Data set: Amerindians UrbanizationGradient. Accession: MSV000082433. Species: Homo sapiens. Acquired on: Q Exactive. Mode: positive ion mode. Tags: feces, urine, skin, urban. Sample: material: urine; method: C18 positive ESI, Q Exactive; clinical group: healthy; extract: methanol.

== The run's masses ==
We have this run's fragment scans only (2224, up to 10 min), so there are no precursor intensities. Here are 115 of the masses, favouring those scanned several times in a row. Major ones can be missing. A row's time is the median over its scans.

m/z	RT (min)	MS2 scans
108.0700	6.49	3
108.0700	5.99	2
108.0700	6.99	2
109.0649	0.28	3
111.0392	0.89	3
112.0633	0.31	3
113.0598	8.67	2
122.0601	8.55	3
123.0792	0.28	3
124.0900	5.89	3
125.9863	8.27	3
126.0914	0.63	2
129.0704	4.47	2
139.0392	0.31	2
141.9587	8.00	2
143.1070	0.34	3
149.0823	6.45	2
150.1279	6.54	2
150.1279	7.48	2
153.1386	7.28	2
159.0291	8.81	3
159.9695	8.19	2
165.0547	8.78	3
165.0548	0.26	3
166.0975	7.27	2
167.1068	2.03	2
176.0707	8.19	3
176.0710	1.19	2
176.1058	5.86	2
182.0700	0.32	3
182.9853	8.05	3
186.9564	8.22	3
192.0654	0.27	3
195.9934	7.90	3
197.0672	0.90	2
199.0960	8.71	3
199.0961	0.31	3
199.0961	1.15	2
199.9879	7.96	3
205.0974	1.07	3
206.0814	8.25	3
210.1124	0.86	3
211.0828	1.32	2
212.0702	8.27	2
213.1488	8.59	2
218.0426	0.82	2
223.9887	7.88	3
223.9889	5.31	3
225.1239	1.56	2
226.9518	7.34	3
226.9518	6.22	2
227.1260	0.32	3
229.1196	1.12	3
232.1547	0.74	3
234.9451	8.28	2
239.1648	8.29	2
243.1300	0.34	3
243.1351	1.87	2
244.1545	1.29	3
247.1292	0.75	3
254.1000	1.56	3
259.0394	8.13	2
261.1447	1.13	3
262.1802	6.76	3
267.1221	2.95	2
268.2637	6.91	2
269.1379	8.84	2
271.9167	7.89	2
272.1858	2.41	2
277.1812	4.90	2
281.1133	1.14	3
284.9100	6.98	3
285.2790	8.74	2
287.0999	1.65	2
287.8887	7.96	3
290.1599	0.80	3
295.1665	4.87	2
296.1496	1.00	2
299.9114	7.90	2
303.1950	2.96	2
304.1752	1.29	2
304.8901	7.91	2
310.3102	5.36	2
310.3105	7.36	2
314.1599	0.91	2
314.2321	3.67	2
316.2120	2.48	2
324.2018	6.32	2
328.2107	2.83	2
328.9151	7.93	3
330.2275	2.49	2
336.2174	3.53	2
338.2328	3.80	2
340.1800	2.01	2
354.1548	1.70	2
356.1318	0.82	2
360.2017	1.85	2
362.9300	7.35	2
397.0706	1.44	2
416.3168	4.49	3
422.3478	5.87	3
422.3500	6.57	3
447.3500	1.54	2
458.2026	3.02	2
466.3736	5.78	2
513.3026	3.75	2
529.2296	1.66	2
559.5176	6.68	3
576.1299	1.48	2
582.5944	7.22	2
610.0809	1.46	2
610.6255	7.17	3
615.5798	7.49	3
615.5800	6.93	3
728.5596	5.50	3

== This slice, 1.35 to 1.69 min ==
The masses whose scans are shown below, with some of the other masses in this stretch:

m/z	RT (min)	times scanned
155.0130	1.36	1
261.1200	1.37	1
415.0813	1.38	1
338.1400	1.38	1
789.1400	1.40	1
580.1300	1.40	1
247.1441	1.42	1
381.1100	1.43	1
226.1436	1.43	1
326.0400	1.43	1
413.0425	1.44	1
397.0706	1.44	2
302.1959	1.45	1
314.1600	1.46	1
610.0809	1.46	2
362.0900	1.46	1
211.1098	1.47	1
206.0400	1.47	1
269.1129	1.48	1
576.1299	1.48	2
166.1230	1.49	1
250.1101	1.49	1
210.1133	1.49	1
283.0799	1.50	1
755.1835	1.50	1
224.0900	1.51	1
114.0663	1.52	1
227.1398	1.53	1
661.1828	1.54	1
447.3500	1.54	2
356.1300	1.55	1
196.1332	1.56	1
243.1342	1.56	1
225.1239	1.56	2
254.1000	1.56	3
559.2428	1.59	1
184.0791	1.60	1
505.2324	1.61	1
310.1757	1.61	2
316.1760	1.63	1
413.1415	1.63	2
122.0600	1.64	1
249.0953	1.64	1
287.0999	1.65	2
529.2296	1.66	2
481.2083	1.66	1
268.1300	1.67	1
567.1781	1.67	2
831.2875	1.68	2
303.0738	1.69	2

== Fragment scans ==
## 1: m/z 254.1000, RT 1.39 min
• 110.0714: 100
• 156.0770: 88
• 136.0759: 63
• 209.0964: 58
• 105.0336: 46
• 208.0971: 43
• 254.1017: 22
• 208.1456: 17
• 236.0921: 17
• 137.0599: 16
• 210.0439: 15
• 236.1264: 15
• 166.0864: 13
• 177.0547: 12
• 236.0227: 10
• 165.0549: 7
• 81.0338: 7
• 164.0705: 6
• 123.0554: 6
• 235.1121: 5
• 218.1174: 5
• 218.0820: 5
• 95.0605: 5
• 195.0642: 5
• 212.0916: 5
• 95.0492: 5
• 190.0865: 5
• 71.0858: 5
The ion is C10H17NNaO5+. This ion alone may not settle the call.

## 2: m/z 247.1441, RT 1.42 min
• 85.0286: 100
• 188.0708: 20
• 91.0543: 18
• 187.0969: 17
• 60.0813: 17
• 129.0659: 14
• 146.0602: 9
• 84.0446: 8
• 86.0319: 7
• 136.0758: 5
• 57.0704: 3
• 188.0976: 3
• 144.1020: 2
The ion is C14H19N2O2+.
Fragment ions:
- 60.0813 C3H10N+
- 84.0446 C4H6NO+
- 85.0286 C4H5O2+
- 91.0543 C7H7+
- 129.0659 C5H9N2O2+
- 136.0758 C8H10NO+
- 146.0602 C9H8NO+
- 188.0708 C11H10NO2+

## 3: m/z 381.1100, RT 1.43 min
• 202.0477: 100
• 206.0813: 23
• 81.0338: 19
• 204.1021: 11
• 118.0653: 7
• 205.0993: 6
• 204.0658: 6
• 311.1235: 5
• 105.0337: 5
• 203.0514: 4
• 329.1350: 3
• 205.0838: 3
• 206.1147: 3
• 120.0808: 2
By mass alone: 118.0653 C8H8N+, 81.0338 C5H5O+.

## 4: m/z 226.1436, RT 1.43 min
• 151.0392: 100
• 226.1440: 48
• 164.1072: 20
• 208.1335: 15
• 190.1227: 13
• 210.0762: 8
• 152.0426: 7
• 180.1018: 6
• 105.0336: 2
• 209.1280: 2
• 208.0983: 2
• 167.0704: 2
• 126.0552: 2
Ion C12H20NO3+, likely [M+H]+ of C12H19NO3; structure open. Much of the strong signal is not assigned to this ion.

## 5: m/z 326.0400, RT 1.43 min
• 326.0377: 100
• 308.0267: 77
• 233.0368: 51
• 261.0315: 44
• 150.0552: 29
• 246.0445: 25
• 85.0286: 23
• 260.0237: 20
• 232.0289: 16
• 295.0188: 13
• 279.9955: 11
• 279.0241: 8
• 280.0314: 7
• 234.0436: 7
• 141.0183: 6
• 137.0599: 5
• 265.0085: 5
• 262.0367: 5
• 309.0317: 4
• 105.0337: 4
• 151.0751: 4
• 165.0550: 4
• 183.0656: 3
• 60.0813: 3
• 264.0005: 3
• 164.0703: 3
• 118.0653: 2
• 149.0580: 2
[M+H]+ of C11H11N5O3S2, probably Urothion, CSc1c(C(O)CO)sc2nc3nc(N)[nH]c(=O)c3nc12.
Fragment ions:
- 85.0286 C4H5O2+
- 105.0337 C7H5O+
- 137.0599 C8H9O2+
- 150.0552 C8H8NO2+
- 232.0289 C9H6N5OS+
- 233.0368 C9H7N5OS+•
- 234.0436 C9H8N5OS+
- 246.0445 C10H8N5OS+
- 260.0237 C10H6N5O2S+
- 261.0315 C10H7N5O2S+•
- 279.0241 C10H9N5OS2+•
- 279.9955 C9H6N5O2S2+
- 280.0314 C10H10N5OS2+
- 295.0188 C10H9N5O2S2+•
- 308.0267 C11H10N5O2S2+
- 326.0377 C11H12N5O3S2+ (precursor)
Ranked candidates for C11H11N5O3S2 [M+H]+:
- Urothion, CSc1c(C(O)CO)sc2nc3nc(N)[nH]c(=O)c3nc12 (76%)
- none of these (24%)

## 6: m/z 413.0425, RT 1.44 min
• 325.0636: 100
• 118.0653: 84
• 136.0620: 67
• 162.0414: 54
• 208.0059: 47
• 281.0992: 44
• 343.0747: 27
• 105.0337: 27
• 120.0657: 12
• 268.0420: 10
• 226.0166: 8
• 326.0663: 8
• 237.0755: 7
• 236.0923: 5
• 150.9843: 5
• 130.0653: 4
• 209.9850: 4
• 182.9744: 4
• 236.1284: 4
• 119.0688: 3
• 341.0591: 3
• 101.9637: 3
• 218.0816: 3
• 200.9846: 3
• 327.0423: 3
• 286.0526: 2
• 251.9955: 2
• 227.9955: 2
By mass alone: 120.0657 C4H10NO3+, 118.0653 C8H8N+.

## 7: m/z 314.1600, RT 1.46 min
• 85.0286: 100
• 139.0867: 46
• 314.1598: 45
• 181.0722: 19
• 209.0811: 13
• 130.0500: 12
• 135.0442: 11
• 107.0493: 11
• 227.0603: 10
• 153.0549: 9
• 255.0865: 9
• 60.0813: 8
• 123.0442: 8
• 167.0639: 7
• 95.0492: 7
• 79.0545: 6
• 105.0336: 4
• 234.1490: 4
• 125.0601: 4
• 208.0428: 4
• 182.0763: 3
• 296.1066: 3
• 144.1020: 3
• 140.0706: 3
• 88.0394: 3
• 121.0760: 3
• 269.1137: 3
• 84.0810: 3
Ion C15H24NO6+, likely [M+H]+ of C15H23NO6; structure open. Likely class: Fatty Acyls.
Fragment ions:
- 60.0813 C3H10N+
- 79.0545 C6H7+
- 85.0286 C4H5O2+
- 95.0492 C6H7O+
- 105.0336 C7H5O+
- 107.0493 C7H7O+
- 123.0442 C7H7O2+
- 130.0500 C5H8NO3+
- 135.0442 C8H7O2+
- 153.0549 C8H9O3+
- 209.0811 C11H13O4+
- 234.1490 C14H20NO2+
- 255.0865 C12H15O6+
- 314.1598 C15H24NO6+ (precursor)

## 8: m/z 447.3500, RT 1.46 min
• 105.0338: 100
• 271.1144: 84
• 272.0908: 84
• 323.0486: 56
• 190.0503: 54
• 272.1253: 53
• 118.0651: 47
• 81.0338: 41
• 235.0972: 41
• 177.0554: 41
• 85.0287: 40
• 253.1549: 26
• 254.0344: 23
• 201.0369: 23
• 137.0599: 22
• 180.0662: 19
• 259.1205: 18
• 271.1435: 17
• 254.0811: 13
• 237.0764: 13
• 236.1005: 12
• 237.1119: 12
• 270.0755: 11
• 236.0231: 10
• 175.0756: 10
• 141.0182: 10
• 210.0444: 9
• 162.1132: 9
By mass alone: 162.1132 C7H16NO3+, 118.0651 C8H8N+, 85.0287 C4H5O2+, 81.0338 C5H5O+.

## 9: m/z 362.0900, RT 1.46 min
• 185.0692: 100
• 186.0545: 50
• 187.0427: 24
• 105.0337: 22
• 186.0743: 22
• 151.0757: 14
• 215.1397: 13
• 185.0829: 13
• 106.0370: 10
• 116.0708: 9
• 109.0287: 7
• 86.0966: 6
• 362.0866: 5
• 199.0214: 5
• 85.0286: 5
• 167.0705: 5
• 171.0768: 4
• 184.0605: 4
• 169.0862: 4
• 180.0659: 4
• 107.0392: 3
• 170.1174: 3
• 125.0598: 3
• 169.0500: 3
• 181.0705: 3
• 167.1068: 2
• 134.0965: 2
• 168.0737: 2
By mass alone: 116.0708 C5H10NO2+, 109.0287 C6H5O2+, 86.0966 C5H12N+.

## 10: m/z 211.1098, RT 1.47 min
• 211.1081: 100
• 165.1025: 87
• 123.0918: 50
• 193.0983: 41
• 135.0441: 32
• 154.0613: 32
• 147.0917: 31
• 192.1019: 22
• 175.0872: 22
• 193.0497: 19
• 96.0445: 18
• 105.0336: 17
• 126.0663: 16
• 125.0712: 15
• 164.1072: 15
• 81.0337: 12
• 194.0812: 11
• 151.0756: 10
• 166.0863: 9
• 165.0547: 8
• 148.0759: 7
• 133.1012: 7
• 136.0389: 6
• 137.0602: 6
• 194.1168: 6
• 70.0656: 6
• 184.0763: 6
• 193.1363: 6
Ion C10H15N2O3+, likely [M+H]+ of C10H14N2O3; structure open.
Fragment ions:
- 70.0656 C4H8N+
- 81.0337 C5H5O+
- 96.0445 C5H6NO+
- 105.0336 C7H5O+
- 123.0918 C7H11N2+
- 125.0712 C6H9N2O+
- 135.0441 C8H7O2+
- 136.0389 C7H6NO2+
- 137.0602 C8H9O2+
- 147.0917 C9H11N2+
- 148.0759 C9H10NO+
- 151.0756 C9H11O2+
- 165.0547 C9H9O3+
- 165.1025 C9H13N2O+
- 166.0863 C9H12NO2+
- 175.0872 C10H11N2O+
- 193.0983 C10H13N2O2+
- 194.0812 C10H12NO3+
- 211.1081 C10H15N2O3+ (precursor)

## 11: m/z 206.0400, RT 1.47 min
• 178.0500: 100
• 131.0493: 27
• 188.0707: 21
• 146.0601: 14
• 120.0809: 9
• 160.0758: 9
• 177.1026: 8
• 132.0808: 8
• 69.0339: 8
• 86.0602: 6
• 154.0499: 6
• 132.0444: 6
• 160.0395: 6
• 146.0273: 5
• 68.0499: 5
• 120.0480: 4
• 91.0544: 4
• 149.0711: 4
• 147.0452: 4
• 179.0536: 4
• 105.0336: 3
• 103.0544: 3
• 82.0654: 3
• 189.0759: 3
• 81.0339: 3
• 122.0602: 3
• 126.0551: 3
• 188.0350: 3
Likely calcium adduct ion: CaC5H14N2O2S+.

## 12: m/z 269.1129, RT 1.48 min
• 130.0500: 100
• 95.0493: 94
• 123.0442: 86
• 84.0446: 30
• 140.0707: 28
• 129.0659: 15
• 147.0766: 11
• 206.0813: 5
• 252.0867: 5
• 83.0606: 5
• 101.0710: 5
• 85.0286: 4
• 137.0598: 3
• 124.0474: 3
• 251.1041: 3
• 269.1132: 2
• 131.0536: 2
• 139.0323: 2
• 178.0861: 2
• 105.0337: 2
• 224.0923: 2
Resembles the [M+H]+ spectrum of a known compound (CC=CC=CC(=O)NC(CCC(N)=O)C(=O)O, m/z 241.1183); the precursor differs by +CO. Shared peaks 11, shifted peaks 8. Ion C12H17N2O5+, neutral C12H16N2O5. The link is tentative.
Fragment ions:
- 83.0606 C4H7N2+
- 84.0446 C4H6NO+
- 85.0286 C4H5O2+
- 95.0493 C6H7O+
- 101.0710 C4H9N2O+
- 123.0442 C7H7O2+
- 129.0659 C5H9N2O2+
- 130.0500 C5H8NO3+
- 137.0598 C8H9O2+
- 140.0707 C7H10NO2+
- 147.0766 C5H11N2O3+
- 224.0923 C11H14NO4+
- 252.0867 C12H14NO5+
- 269.1132 C12H17N2O5+ (precursor)

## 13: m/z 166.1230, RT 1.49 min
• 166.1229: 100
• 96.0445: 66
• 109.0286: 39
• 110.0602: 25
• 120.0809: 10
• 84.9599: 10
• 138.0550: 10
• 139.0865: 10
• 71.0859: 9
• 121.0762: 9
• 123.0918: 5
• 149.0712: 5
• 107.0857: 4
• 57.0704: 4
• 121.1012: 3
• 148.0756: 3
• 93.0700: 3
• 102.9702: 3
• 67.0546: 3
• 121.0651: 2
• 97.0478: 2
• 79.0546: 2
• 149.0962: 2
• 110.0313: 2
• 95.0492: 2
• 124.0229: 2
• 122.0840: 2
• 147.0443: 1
The ion is C10H16NO+.
Fragment ions:
- 57.0704 C4H9+
- 71.0859 C5H11+
- 93.0700 C7H9+
- 96.0445 C5H6NO+
- 107.0857 C8H11+
- 110.0602 C6H8NO+
- 120.0809 C8H10N+
- 121.1012 C9H13+
- 166.1229 C10H16NO+ (precursor)

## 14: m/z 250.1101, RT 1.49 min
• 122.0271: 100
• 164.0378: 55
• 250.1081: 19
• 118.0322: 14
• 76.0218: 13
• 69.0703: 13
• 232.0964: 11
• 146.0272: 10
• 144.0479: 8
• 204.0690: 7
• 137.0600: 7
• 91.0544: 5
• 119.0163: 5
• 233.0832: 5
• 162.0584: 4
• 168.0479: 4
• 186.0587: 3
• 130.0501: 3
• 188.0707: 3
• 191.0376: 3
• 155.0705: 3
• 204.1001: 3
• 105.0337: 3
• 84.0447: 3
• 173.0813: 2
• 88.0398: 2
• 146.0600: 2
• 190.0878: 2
Ion C10H20NO4S+, likely [M+H]+ of C10H19NO4S; structure open. Likely class: Carboxylic acids and derivatives. A better scan would help confirm this.
Fragment ions:
- 69.0703 C5H9+
- 76.0218 C2H6NS+
- 91.0544 C7H7+
- 118.0322 C4H8NOS+
- 119.0163 C4H7O2S+
- 122.0271 C3H8NO2S+
- 137.0600 C8H9O2+
- 144.0479 C6H10NOS+
- 146.0272 C5H8NO2S+
- 162.0584 C6H12NO2S+
- 164.0378 C5H10NO3S+
- 204.0690 C8H14NO3S+
- 233.0832 C10H17O4S+
- 250.1081 C10H20NO4S+ (precursor)
Ranked candidates for C10H19NO4S [M+H]+:
- N-acetylfelinine*, CC(=O)NC(CSC(C)(C)CCO)C(=O)O (21%)
- none of these (79%)

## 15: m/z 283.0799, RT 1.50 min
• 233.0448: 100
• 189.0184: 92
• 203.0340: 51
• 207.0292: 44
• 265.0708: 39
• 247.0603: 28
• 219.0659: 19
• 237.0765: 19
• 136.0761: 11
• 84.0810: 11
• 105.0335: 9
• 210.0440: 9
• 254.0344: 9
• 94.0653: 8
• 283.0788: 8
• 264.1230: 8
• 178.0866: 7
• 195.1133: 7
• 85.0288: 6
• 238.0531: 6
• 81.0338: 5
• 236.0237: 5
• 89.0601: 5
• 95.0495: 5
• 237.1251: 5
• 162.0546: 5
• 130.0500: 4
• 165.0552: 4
By mass alone: 136.0761 C8H10NO+, 94.0653 C6H8N+, 85.0288 C4H5O2+, 81.0338 C5H5O+.

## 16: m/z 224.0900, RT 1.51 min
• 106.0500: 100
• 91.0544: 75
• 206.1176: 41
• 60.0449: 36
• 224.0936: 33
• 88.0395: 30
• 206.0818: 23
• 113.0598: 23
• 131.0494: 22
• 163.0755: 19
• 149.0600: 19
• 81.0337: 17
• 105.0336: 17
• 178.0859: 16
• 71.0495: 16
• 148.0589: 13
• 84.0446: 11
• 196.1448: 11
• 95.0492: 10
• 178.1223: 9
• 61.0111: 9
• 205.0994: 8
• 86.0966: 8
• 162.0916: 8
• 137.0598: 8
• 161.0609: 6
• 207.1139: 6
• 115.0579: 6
Ion formula probably C9H15NNaO4+. This ion alone may not settle the call.
Fragment ions:
- 60.0449 C2H6NO+
- 71.0495 C4H7O+
- 81.0337 C5H5O+
- 84.0446 C4H6NO+
- 86.0966 C5H12N+
- 88.0395 C3H6NO2+
- 91.0544 C7H7+
- 95.0492 C6H7O+
- 105.0336 C7H5O+
- 106.0500 C3H8NO3+
- 113.0598 C6H9O2+
- 131.0494 C9H7O+
- 137.0598 C8H9O2+
- 149.0600 C9H9O2+

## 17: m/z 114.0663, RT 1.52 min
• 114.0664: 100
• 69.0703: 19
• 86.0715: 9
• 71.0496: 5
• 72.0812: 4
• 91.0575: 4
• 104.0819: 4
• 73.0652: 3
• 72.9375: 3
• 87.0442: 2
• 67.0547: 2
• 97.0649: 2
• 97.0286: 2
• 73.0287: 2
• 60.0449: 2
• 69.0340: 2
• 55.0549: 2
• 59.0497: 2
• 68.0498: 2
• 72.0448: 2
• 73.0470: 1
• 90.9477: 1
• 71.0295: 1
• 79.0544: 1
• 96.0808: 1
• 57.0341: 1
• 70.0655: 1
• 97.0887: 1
Ion formula probably C4H8N3O+. This spectrum alone may not be enough to confirm it.

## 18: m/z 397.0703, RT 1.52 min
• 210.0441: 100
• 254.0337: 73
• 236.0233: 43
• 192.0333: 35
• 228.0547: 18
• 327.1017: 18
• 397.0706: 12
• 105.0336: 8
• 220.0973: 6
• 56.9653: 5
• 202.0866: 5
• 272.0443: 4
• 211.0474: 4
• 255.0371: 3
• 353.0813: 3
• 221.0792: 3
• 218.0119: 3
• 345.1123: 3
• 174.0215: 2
Ranked ion formulas (unconfirmed): C16H17N2O8S+ 0.57. If right, neutral C16H16N2O8S, [M+H]+. Assuming C16H17N2O8S+: assigned product ions: 254.0337 C7H12NO7S+, 236.0233 C7H10NO6S+, 220.0973 C12H14NO3+, 210.0441 C6H12NO5S+, 202.0866 C12H12NO2+, 192.0333 C6H10NO4S+, 105.0336 C7H5O+.

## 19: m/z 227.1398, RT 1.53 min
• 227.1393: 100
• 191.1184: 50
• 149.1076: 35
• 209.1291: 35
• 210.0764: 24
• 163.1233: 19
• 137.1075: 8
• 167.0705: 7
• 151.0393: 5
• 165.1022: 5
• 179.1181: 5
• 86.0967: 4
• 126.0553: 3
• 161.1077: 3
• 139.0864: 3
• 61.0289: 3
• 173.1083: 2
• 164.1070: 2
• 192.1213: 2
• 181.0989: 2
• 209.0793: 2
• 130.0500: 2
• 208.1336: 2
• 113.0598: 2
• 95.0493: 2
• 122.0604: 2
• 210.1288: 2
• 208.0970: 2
Ion C11H19N2O3+, likely [M+H]+ of C11H18N2O3; structure open. Likely class: Diazines.
Fragment ions:
- 61.0289 C2H5O2+
- 86.0967 C5H12N+
- 113.0598 C6H9O2+
- 126.0553 C6H8NO2+
- 130.0500 C5H8NO3+
- 137.1075 C8H13N2+
- 139.0864 C7H11N2O+
- 149.1076 C9H13N2+
- 161.1077 C10H13N2+
- 163.1233 C10H15N2+
- 164.1070 C10H14NO+
- 165.1022 C9H13N2O+
- 167.0705 C9H11O3+
- 173.1083 C11H13N2+
- 179.1181 C10H15N2O+
- 191.1184 C11H15N2O+
- 209.1291 C11H17N2O2+
- 227.1393 C11H19N2O3+ (precursor)
Ranked candidates for C11H18N2O3 [M+H]+:
- Cc1nc(C)c(CC(O)C(O)CO)nc1C (in silico) (12%)
- none of these (88%)

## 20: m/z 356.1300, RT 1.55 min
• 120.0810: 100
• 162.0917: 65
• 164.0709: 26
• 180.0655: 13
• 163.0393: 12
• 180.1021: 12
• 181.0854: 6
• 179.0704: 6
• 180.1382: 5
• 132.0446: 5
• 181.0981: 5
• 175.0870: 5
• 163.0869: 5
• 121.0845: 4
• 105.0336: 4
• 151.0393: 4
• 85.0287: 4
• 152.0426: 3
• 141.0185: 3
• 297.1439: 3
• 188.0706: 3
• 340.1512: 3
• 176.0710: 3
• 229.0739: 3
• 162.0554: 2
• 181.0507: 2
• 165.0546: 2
By mass alone: 120.0810 C8H10N+. Ranked ion formulas (unconfirmed): C11H22N3O10+ 0.10.

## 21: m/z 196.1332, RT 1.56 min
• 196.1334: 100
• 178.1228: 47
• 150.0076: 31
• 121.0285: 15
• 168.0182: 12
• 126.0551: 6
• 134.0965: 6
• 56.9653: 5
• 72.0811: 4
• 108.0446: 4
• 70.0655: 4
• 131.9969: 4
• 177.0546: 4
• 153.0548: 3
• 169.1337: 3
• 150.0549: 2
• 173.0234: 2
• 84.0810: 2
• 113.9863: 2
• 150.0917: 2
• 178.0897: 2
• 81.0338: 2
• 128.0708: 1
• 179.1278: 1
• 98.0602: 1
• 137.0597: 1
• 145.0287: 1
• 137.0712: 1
The ion is C11H18NO2+.

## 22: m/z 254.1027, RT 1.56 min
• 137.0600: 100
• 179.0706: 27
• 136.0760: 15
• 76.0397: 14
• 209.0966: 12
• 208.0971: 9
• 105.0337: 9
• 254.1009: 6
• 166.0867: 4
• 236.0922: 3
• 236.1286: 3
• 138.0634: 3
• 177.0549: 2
Ion C12H16NO5+, likely [M+H]+ of C12H15NO5; structure open. Likely class: Carboxylic acids and derivatives.
Fragment ions:
- 76.0397 C2H6NO2+
- 105.0337 C7H5O+
- 136.0760 C8H10NO+
- 137.0600 C8H9O2+
- 166.0867 C9H12NO2+
- 179.0706 C10H11O3+
- 208.0971 C11H14NO3+
- 254.1009 C12H16NO5+ (precursor)

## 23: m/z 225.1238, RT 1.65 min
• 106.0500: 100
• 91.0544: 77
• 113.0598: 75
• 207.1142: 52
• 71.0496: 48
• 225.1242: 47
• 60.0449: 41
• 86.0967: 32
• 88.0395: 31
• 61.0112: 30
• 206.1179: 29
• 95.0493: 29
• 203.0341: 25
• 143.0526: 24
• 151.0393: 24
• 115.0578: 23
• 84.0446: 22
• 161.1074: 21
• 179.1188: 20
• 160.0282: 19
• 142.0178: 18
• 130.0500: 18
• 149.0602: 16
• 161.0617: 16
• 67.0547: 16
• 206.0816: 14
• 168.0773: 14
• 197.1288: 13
The ion is C11H17N2O3+. A better scan would help confirm this.
Fragment ions:
- 60.0449 C2H6NO+
- 67.0547 C5H7+
- 71.0496 C4H7O+
- 84.0446 C4H6NO+
- 86.0967 C5H12N+
- 88.0395 C3H6NO2+
- 91.0544 C7H7+
- 95.0493 C6H7O+
- 106.0500 C3H8NO3+
- 113.0598 C6H9O2+
- 130.0500 C5H8NO3+
- 149.0602 C9H9O2+
- 151.0393 C8H7O3+
- 161.1074 C10H13N2+
- 179.1188 C10H15N2O+
- 197.1288 C10H17N2O2+
- 207.1142 C11H15N2O2+
- 225.1242 C11H17N2O3+ (precursor)

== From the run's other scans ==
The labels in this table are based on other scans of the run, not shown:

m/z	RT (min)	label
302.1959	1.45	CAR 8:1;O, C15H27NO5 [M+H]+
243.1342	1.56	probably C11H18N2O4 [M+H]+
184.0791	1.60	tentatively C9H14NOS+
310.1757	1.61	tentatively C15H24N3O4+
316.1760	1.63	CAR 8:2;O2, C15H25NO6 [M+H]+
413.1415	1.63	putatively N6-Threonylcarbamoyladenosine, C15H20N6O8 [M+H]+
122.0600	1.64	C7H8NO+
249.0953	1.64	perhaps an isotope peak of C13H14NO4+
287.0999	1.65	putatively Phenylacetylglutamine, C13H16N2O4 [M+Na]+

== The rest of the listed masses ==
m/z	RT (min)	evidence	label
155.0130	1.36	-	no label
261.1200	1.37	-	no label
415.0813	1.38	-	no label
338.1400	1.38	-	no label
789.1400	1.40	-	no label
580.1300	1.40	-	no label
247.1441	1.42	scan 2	C14H19N2O2+
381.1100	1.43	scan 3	no label
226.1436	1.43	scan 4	probably C12H19NO3 [M+H]+ (the spectrum may be mixed)
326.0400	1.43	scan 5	likely Urothion, C11H11N5O3S2 [M+H]+
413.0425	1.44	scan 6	no label
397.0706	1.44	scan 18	no label
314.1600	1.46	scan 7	probably C15H23NO6 [M+H]+
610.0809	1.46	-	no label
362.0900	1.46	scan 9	no label
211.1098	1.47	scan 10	probably C10H14N2O3 [M+H]+
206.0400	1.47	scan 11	probably a calcium adduct ion
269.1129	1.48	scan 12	probably C12H16N2O5 [M+H]+
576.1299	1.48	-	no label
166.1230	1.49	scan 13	C10H16NO+
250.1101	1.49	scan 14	probably C10H19NO4S [M+H]+
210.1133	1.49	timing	probably [M+H-NH3]+ of the molecule that gives 227.1398 (C11H18N2O3)
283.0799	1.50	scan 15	no label
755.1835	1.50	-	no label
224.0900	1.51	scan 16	tentatively C9H15NNaO4+
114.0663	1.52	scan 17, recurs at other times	tentatively C4H8N3O+ (perhaps background, or a peak's tail)
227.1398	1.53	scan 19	probably C11H18N2O3 [M+H]+
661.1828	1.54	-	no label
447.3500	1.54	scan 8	no label
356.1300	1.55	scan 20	no label
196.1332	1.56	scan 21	probably C11H18NO2+
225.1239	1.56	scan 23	probably C11H17N2O3+
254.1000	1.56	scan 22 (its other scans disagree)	probably C12H15NO5 [M+H]+
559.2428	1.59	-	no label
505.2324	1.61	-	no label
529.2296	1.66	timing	probably [2M+H]+ of the molecule that gives 287.0999 (putatively Phenylacetylglutamine)
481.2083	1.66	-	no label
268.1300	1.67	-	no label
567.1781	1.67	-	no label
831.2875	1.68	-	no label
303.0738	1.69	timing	probably [M+K]+ of the molecule that gives 287.0999 (putatively Phenylacetylglutamine)

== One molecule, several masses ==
- At 1.53 min, 2 masses probably come from one molecule, C11H18N2O3: 227.1398 [M+H]+ and 210.1133 [M+H-NH3]+.
- At 1.65 min, 3 masses probably come from one molecule, putatively Phenylacetylglutamine (C13H16N2O4): 287.0999 [M+Na]+, 303.0738 [M+K]+ and 529.2296 [2M+H]+.